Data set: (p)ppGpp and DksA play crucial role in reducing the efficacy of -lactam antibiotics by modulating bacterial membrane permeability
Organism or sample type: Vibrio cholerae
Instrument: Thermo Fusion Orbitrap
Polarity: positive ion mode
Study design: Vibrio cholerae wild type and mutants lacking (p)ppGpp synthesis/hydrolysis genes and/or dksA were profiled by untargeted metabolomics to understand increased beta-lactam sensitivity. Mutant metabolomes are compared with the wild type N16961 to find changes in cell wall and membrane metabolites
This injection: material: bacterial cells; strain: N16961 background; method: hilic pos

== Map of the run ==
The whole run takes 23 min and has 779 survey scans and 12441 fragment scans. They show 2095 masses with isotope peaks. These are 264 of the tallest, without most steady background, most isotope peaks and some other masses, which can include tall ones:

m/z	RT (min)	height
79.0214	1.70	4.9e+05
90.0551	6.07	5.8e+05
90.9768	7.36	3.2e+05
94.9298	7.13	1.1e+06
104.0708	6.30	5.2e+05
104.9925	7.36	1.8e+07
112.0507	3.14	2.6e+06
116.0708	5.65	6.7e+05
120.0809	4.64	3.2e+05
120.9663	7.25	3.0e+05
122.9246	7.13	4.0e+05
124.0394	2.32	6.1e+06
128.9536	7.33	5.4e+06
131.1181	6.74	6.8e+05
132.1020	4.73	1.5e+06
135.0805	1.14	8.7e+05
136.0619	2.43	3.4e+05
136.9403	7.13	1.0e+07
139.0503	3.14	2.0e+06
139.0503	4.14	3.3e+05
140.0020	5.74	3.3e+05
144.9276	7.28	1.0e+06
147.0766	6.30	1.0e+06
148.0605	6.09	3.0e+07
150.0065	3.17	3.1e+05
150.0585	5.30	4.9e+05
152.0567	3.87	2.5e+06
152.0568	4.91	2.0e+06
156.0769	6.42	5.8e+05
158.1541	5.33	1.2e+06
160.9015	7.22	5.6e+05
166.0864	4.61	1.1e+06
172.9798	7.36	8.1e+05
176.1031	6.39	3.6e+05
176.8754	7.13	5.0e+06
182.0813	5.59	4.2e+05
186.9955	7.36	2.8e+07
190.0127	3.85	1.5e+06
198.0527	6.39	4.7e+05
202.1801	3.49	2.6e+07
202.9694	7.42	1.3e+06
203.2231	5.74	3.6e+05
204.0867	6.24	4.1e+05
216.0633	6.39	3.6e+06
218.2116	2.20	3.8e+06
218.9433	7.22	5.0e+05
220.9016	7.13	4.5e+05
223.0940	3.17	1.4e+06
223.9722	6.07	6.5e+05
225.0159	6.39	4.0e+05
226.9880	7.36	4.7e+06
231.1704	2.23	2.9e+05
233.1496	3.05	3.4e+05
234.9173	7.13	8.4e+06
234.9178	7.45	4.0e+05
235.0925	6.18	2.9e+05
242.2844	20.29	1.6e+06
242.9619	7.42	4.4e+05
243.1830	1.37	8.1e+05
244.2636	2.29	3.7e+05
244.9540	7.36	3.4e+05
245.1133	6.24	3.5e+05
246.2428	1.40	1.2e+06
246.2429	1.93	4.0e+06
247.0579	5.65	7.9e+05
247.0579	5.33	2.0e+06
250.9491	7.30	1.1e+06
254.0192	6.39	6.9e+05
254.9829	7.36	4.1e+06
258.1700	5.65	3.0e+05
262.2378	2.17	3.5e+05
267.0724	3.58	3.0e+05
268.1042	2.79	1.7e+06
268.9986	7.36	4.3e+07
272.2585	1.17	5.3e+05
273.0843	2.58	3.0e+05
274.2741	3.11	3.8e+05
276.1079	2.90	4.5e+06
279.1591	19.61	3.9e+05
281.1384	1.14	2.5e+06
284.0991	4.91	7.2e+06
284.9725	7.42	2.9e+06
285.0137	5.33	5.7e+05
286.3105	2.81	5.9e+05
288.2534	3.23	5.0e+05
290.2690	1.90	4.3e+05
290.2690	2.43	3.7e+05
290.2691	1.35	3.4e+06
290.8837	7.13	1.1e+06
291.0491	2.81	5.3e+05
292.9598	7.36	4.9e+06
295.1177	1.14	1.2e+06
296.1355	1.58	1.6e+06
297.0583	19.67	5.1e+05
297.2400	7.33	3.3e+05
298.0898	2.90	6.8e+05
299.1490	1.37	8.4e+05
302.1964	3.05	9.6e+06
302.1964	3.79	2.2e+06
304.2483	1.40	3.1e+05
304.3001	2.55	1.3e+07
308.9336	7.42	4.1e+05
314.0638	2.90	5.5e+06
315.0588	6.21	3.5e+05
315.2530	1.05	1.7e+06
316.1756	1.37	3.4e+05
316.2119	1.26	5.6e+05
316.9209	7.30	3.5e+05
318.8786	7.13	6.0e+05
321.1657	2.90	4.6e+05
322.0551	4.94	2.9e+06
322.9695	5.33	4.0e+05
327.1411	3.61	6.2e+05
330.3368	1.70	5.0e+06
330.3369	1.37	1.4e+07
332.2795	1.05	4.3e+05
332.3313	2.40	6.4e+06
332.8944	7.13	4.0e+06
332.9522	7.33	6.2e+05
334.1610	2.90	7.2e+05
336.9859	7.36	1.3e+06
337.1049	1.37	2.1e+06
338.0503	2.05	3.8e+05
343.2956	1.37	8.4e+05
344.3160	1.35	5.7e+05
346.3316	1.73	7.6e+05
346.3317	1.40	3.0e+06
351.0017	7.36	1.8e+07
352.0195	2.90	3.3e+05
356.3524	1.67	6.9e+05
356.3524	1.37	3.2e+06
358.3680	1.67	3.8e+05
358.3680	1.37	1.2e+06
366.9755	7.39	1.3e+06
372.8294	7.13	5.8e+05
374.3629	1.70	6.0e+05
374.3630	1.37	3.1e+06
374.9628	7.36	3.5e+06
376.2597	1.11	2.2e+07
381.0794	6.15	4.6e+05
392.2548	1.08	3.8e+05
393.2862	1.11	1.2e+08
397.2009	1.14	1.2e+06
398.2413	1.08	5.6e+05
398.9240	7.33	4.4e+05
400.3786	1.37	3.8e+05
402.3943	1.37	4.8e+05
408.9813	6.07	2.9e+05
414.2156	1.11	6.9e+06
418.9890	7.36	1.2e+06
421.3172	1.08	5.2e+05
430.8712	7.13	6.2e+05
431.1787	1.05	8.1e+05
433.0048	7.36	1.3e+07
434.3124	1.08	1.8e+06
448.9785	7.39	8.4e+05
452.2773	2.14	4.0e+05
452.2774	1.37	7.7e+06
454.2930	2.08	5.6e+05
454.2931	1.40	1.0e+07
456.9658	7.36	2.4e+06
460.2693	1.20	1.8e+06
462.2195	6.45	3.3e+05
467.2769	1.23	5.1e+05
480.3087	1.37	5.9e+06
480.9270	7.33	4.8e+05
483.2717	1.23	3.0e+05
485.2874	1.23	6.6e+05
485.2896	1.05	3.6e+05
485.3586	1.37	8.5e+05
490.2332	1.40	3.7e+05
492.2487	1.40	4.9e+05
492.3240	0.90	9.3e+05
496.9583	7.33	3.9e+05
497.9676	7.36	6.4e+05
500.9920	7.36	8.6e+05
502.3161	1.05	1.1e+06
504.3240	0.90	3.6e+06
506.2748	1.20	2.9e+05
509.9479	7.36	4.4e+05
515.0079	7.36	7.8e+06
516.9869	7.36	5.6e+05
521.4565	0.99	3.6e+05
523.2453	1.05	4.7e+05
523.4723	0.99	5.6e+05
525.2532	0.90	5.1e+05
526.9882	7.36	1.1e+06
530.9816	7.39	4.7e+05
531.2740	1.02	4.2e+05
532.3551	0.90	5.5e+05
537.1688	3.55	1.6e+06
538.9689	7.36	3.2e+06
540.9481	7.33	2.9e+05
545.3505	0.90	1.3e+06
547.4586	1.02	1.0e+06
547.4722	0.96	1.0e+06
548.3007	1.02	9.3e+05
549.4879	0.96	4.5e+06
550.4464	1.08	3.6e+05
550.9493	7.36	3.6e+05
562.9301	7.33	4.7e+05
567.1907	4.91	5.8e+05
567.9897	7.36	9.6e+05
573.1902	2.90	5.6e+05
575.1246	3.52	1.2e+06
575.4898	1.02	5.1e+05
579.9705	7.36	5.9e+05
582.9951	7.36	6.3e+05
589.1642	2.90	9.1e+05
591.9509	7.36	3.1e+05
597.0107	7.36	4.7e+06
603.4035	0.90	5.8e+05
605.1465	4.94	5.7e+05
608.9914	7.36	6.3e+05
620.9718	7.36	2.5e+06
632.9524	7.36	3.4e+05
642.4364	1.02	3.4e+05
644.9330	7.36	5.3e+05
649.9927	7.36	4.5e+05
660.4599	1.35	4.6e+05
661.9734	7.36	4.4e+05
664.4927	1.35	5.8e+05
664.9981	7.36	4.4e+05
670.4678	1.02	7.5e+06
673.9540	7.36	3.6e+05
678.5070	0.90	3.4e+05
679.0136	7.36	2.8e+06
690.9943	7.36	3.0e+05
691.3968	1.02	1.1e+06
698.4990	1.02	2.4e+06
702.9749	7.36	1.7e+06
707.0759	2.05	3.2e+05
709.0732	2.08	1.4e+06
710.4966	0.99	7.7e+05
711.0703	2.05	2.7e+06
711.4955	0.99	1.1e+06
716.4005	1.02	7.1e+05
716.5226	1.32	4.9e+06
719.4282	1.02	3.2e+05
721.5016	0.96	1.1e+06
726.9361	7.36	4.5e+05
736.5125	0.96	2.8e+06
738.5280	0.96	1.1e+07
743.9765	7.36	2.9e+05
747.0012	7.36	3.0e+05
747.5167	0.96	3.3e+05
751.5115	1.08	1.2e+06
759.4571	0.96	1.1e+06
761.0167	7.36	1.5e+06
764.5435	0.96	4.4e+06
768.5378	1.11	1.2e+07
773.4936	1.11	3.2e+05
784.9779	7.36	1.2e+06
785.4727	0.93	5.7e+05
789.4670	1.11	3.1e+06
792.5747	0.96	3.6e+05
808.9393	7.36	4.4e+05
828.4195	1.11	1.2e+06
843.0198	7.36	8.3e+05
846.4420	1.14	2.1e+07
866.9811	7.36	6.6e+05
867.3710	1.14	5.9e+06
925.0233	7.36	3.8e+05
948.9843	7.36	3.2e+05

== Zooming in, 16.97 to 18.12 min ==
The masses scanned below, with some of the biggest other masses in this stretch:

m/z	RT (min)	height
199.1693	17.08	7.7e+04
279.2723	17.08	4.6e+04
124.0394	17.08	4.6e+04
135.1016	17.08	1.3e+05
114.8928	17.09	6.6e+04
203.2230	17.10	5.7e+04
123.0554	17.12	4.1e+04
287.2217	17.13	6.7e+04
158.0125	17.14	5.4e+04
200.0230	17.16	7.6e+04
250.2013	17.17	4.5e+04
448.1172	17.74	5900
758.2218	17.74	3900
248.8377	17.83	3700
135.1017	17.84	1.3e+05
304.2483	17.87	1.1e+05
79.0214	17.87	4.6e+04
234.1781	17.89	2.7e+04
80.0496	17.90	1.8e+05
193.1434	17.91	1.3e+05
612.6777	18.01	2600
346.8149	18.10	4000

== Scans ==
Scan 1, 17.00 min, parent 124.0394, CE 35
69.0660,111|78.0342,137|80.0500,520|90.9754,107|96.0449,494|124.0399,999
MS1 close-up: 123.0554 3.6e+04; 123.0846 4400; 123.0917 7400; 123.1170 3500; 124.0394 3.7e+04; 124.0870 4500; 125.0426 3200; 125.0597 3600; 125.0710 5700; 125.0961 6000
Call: [M+H]+ of C6H5NO2; best candidate, uncertain: nicotinic acid, O=C(O)c1cccnc1.
Ranked candidates for C6H5NO2 [M+H]+:
0.51 nicotinic acid, O=C(O)c1cccnc1
0.13 Isonicotinic acid, O=C(O)c1ccncc1
0.36 none of these
Assigned peaks:
78.0342: C5H4N+ (CH2O2 lost)
80.0500: C5H6N+ (CO2 lost)
96.0449: C5H6NO+ (CO lost)
124.0399: precursor

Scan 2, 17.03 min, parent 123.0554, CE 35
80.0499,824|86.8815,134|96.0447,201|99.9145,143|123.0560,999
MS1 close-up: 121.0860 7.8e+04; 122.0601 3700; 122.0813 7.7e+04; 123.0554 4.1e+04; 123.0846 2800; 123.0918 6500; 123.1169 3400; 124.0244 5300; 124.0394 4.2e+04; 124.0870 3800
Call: [M+H]+ of C6H6N2O; a weak lead is Isonicotinamide, NC(=O)c1ccncc1 or something close to it.
Assigned peaks:
80.0499: C5H6N+ (HNCO lost)
96.0447: C5H6NO+ (HCN lost)
123.0560: precursor

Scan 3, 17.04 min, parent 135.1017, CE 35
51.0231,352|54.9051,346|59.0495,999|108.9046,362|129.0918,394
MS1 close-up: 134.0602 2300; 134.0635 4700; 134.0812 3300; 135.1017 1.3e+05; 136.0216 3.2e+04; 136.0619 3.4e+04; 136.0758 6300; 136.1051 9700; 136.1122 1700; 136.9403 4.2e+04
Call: Likely formula C6H14O3 ([M+H]+, ion C6H15O3+).
Ranked candidates for C6H14O3 [M+H]+:
0.38 1,2,6-Hexanetriol, OCCCCC(O)CO
0.11 Diglyme, COCCOCCOC
0.08 poly(propylene glycol) macromolecule, CC(O)COC(C)CO
0.43 none of these
Assigned peaks:
51.0231: C4H3+
59.0495: C3H7O+ (C3H8O2 lost)

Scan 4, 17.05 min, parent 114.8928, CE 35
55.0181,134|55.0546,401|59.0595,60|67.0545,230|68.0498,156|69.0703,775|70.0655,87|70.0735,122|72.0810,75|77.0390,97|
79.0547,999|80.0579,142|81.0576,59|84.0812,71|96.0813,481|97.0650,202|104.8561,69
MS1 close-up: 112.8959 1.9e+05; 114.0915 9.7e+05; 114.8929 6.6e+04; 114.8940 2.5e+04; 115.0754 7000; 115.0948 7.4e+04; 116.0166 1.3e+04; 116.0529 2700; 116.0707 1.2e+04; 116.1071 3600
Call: Unknown. The spectrum may be mixed.

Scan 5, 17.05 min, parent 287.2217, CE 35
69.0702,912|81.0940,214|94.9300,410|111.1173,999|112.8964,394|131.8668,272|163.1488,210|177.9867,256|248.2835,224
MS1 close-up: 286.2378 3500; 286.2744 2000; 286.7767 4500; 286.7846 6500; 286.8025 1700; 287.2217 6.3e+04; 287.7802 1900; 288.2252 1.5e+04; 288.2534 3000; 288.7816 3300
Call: [M+H]+ of C16H30O4, probably 2,2,4-Trimethyl-1,3-pentadienol diisobutyrate, CC(C)C(=O)OCC(C)(C)C(OC(=O)C(C)C)C(C)C. Some main peaks are unassigned, so the spectrum may be mixed.

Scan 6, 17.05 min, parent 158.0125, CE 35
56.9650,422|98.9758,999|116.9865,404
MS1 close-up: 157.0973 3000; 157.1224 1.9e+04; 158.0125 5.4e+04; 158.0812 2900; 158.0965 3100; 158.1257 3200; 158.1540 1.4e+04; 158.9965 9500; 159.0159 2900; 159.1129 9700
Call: Likely calcium adduct ion: CaC4H8NO3+.

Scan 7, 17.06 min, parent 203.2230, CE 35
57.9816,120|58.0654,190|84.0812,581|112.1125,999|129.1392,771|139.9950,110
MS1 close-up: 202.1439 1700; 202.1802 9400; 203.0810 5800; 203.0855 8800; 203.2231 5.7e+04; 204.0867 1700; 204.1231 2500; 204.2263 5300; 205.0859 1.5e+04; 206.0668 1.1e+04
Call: [M+H]+ of C10H26N4: Spermine, NCCCNCCCCNCCCN.
Ranked candidates for C10H26N4 [M+H]+:
0.92 Spermine, NCCCNCCCCNCCCN
0.08 none of these
Assigned peaks:
58.0654: C3H8N+
84.0812: C5H10N+
129.1392: C7H17N2+ (C3H10N2 lost)

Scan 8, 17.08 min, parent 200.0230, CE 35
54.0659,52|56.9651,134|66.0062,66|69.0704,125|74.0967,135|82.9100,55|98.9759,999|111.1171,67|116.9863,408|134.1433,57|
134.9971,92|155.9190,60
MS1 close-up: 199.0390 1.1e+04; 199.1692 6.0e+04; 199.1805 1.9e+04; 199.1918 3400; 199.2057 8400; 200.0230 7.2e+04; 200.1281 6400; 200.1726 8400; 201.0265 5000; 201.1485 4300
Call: Likely inorganic or metal-containing ion.

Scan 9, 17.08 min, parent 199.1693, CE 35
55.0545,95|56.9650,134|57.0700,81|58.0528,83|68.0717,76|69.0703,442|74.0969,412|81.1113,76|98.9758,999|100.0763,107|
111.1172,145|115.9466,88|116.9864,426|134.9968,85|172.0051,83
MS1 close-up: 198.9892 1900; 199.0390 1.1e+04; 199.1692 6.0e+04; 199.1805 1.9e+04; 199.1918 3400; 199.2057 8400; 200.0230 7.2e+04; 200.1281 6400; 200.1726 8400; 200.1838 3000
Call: Ion formula probably C12H23O2+. Some main peaks are unassigned, so the spectrum may be mixed.

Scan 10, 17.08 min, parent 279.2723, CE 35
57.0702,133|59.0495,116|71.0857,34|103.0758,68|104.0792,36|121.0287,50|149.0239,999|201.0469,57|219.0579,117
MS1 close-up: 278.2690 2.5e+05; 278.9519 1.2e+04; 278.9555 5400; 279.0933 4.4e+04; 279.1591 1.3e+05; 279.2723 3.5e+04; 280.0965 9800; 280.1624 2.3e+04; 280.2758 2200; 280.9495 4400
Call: Ion formula C15H36NO3+; adduct and structure open. The selected precursor is its M+1 isotope peak. The spectrum may be mixed.

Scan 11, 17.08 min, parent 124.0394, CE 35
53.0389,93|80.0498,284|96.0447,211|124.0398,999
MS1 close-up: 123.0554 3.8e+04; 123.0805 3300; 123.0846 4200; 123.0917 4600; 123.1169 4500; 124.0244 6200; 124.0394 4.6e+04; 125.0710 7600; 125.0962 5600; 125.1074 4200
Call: Likely formula C6H5NO2 ([M+H]+, ion C6H6NO2+).
Ranked candidates for C6H5NO2 [M+H]+:
0.48 nicotinic acid, O=C(O)c1cccnc1
0.19 Isonicotinic acid, O=C(O)c1ccncc1
0.05 4-ethynyl-3-methyl-1,3-oxazol-2-one, C#Cc1coc(=O)n1C
0.28 none of these
Assigned peaks:
53.0389: C4H5+ (C2HNO2 lost)
80.0498: C5H6N+ (CO2 lost)
96.0447: C5H6NO+ (CO lost)
124.0398: precursor

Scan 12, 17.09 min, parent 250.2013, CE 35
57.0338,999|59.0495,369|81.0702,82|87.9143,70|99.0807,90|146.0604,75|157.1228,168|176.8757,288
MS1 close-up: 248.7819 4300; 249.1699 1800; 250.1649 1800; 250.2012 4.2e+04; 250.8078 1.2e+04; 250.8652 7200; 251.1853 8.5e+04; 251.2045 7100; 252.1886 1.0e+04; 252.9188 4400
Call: Ion formula probably C12H28NO4+.
Ranked candidates for C12H24O4 [M+NH4]+:
0.31 C=CCOCC(C)OCC(C)OCC(C)O
0.05 2-[2-(2-prop-2-enoxypropoxy)propoxy]propan-1-ol, C=CCOC(C)COC(C)COC(C)CO
0.64 none of these
Assigned peaks:
57.0338: C3H5O+
59.0495: C3H7O+
81.0702: C6H9+
99.0807: C6H11O+
157.1228: C9H17O2+

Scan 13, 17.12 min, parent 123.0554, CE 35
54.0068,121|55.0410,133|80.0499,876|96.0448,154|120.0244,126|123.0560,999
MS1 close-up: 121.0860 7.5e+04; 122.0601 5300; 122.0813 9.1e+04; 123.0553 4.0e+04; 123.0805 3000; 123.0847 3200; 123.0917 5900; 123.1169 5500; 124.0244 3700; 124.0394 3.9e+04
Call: [M+H]+ of C6H6N2O; a weak lead is Isonicotinamide, NC(=O)c1ccncc1 or something close to it.
Assigned peaks:
80.0499: C5H6N+ (HNCO lost)
96.0448: C5H6NO+ (HCN lost)
123.0560: precursor

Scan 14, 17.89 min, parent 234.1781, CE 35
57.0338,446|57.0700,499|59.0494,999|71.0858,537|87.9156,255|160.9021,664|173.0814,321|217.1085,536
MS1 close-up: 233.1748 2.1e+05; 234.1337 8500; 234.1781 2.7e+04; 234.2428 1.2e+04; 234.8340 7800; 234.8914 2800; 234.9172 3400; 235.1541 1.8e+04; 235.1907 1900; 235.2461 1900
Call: Ion formula C12H25O4+; adduct and structure open. The selected precursor is its M+1 isotope peak. The spectrum may be mixed.

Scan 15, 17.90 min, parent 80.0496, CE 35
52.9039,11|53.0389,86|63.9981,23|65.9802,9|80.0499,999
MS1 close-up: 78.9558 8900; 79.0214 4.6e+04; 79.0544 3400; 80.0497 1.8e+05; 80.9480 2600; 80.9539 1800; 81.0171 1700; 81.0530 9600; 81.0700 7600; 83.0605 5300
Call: Ion formula C5H6N+; adduct and structure open. May be an in-source fragment.
Assigned peaks:
53.0389: C4H5+ (HCN lost)
80.0499: precursor

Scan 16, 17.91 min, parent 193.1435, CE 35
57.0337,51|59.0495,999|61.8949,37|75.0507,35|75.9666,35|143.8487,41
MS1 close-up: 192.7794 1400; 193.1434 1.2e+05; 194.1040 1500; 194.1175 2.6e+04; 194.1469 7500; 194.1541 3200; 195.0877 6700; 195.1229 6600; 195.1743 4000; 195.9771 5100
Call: Ion formula C9H21O4+; adduct and structure open.
Ranked candidates for C9H20O4 [M+H]+:
0.26 2-[2-(2-hydroxypropoxy)propoxy]propan-1-ol, CC(O)COC(C)COC(C)CO
0.12 3-[3-(3-hydroxypropoxy)propoxy]propan-1-ol, OCCCOCCCOCCCO
0.03 CC(CO)OCCCOCCCO (in silico)
0.59 none of these
Assigned peaks:
57.0337: C3H5O+
59.0495: C3H7O+

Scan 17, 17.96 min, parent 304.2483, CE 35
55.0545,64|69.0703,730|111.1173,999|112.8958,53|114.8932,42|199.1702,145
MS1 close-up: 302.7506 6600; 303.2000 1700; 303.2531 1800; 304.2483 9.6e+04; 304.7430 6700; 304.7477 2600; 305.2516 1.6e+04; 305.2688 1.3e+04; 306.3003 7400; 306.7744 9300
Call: [M+NH4]+ of C16H30O4: 2,2,4-Trimethyl-1,3-pentadienol diisobutyrate, CC(C)C(=O)OCC(C)(C)C(OC(=O)C(C)C)C(C)C.
Ranked candidates for C16H30O4 [M+NH4]+:
0.91 2,2,4-Trimethyl-1,3-pentadienol diisobutyrate, CC(C)C(=O)OCC(C)(C)C(OC(=O)C(C)C)C(C)C
0.09 none of these
Assigned peaks:
55.0545: C4H7+
69.0703: C5H9+
111.1173: C8H15+
199.1702: C12H23O2+

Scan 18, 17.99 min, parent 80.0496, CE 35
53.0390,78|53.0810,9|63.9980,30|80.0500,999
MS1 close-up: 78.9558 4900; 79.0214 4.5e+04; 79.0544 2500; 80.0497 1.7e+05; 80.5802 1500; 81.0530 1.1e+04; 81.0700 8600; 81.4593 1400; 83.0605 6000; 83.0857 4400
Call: Ion formula C5H6N+; adduct and structure open. May be an in-source fragment.
Assigned peaks:
53.0390: C4H5+ (HCN lost)
80.0500: precursor

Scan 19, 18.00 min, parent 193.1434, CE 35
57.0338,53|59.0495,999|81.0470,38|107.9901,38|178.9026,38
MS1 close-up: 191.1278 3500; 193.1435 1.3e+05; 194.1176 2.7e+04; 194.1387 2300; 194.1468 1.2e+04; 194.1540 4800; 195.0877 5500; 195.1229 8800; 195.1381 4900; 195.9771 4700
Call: Likely formula C9H20O4 ([M+H]+, ion C9H21O4+).
Ranked candidates for C9H20O4 [M+H]+:
0.15 2-[2-(2-hydroxypropoxy)propoxy]propan-1-ol, CC(O)COC(C)COC(C)CO
0.10 3-[3-(3-hydroxypropoxy)propoxy]propan-1-ol, OCCCOCCCOCCCO
0.03 1-[2-(2-hydroxypropoxy)propoxy]propan-2-ol, CC(O)COCC(C)OCC(C)O
0.72 none of these
Assigned peaks:
57.0338: C3H5O+
59.0495: C3H7O+

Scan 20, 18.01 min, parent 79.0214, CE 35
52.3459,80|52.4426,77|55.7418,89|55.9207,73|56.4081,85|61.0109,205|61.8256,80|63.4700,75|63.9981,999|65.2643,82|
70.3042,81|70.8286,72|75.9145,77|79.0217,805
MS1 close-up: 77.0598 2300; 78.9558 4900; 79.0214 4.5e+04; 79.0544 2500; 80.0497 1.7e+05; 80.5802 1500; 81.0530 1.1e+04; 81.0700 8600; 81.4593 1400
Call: Likely formula C2H6OS ([M+H]+, ion C2H7OS+).
Ranked candidates for C2H6OS [M+H]+:
0.10 Dimethyl sulfoxide, C[S+](C)[O-]
0.06 2-Mercaptoethanol, OCCS
0.84 none of these
Assigned peaks:
61.0109: C2H5S+ (H2O lost)
79.0217: precursor

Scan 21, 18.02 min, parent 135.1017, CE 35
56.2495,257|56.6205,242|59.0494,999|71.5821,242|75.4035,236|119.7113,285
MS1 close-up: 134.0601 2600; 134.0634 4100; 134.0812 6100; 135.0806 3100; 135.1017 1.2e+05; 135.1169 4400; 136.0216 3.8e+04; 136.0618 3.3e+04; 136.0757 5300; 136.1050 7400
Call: Ion formula C6H15O3+; adduct and structure open. This scan alone may not settle the call. Some main peaks are unassigned, so the spectrum may be mixed.

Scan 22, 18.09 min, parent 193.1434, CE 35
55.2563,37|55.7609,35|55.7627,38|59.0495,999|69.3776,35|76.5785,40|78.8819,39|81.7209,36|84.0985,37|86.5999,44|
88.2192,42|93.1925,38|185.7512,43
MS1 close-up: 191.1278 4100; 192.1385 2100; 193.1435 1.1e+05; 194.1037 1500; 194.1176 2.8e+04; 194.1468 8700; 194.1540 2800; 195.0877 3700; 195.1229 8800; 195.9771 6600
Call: Likely formula C9H20O4 ([M+H]+, ion C9H21O4+).
Assigned peaks:
59.0495: C3H7O+

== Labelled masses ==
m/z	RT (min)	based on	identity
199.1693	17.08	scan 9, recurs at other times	tentatively C12H23O2+ (the spectrum may be mixed) (perhaps background, or a peak's tail)
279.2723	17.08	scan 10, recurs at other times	perhaps an isotope peak of C15H36NO3+ (perhaps background, or a peak's tail)
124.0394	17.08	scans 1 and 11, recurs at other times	tentatively nicotinic acid, C6H5NO2 [M+H]+ (perhaps background, or a peak's tail)
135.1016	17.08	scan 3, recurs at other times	probably C6H14O3 [M+H]+ (perhaps background, or a peak's tail)
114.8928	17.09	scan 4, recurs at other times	not assigned (perhaps background, or a peak's tail)
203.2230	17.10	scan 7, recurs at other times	Spermine, C10H26N4 [M+H]+ (perhaps background, or a peak's tail)
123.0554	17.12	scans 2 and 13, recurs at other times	tentatively Isonicotinamide or an isomer, C6H6N2O [M+H]+ (perhaps background, or a peak's tail)
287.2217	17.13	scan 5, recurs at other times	likely 2,2,4-Trimethyl-1,3-pentadienol diisobutyrate, C16H30O4 [M+H]+ (the spectrum may be mixed), usually a lab contaminant (perhaps background, or a peak's tail)
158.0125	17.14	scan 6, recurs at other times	probably a calcium adduct ion (perhaps background, or a peak's tail)
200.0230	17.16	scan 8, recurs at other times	probably an inorganic or metal-containing ion (perhaps background, or a peak's tail)
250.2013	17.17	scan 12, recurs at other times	tentatively C12H28NO4+ (perhaps background, or a peak's tail)
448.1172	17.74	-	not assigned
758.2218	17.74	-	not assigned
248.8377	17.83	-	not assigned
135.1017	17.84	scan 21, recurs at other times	probably C6H15O3+ (the spectrum may be mixed) (perhaps background, or a peak's tail)
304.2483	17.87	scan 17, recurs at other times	2,2,4-Trimethyl-1,3-pentadienol diisobutyrate, C16H30O4 [M+NH4]+, usually a lab contaminant (perhaps background, or a peak's tail)
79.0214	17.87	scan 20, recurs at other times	probably C2H6OS [M+H]+ (perhaps background, or a peak's tail)
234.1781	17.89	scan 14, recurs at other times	perhaps an isotope peak of C12H25O4+ (perhaps background, or a peak's tail)
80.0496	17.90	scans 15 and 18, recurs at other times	C5H6N+ (perhaps background, or a peak's tail)
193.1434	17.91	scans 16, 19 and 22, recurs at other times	probably C9H20O4 [M+H]+ (perhaps background, or a peak's tail)
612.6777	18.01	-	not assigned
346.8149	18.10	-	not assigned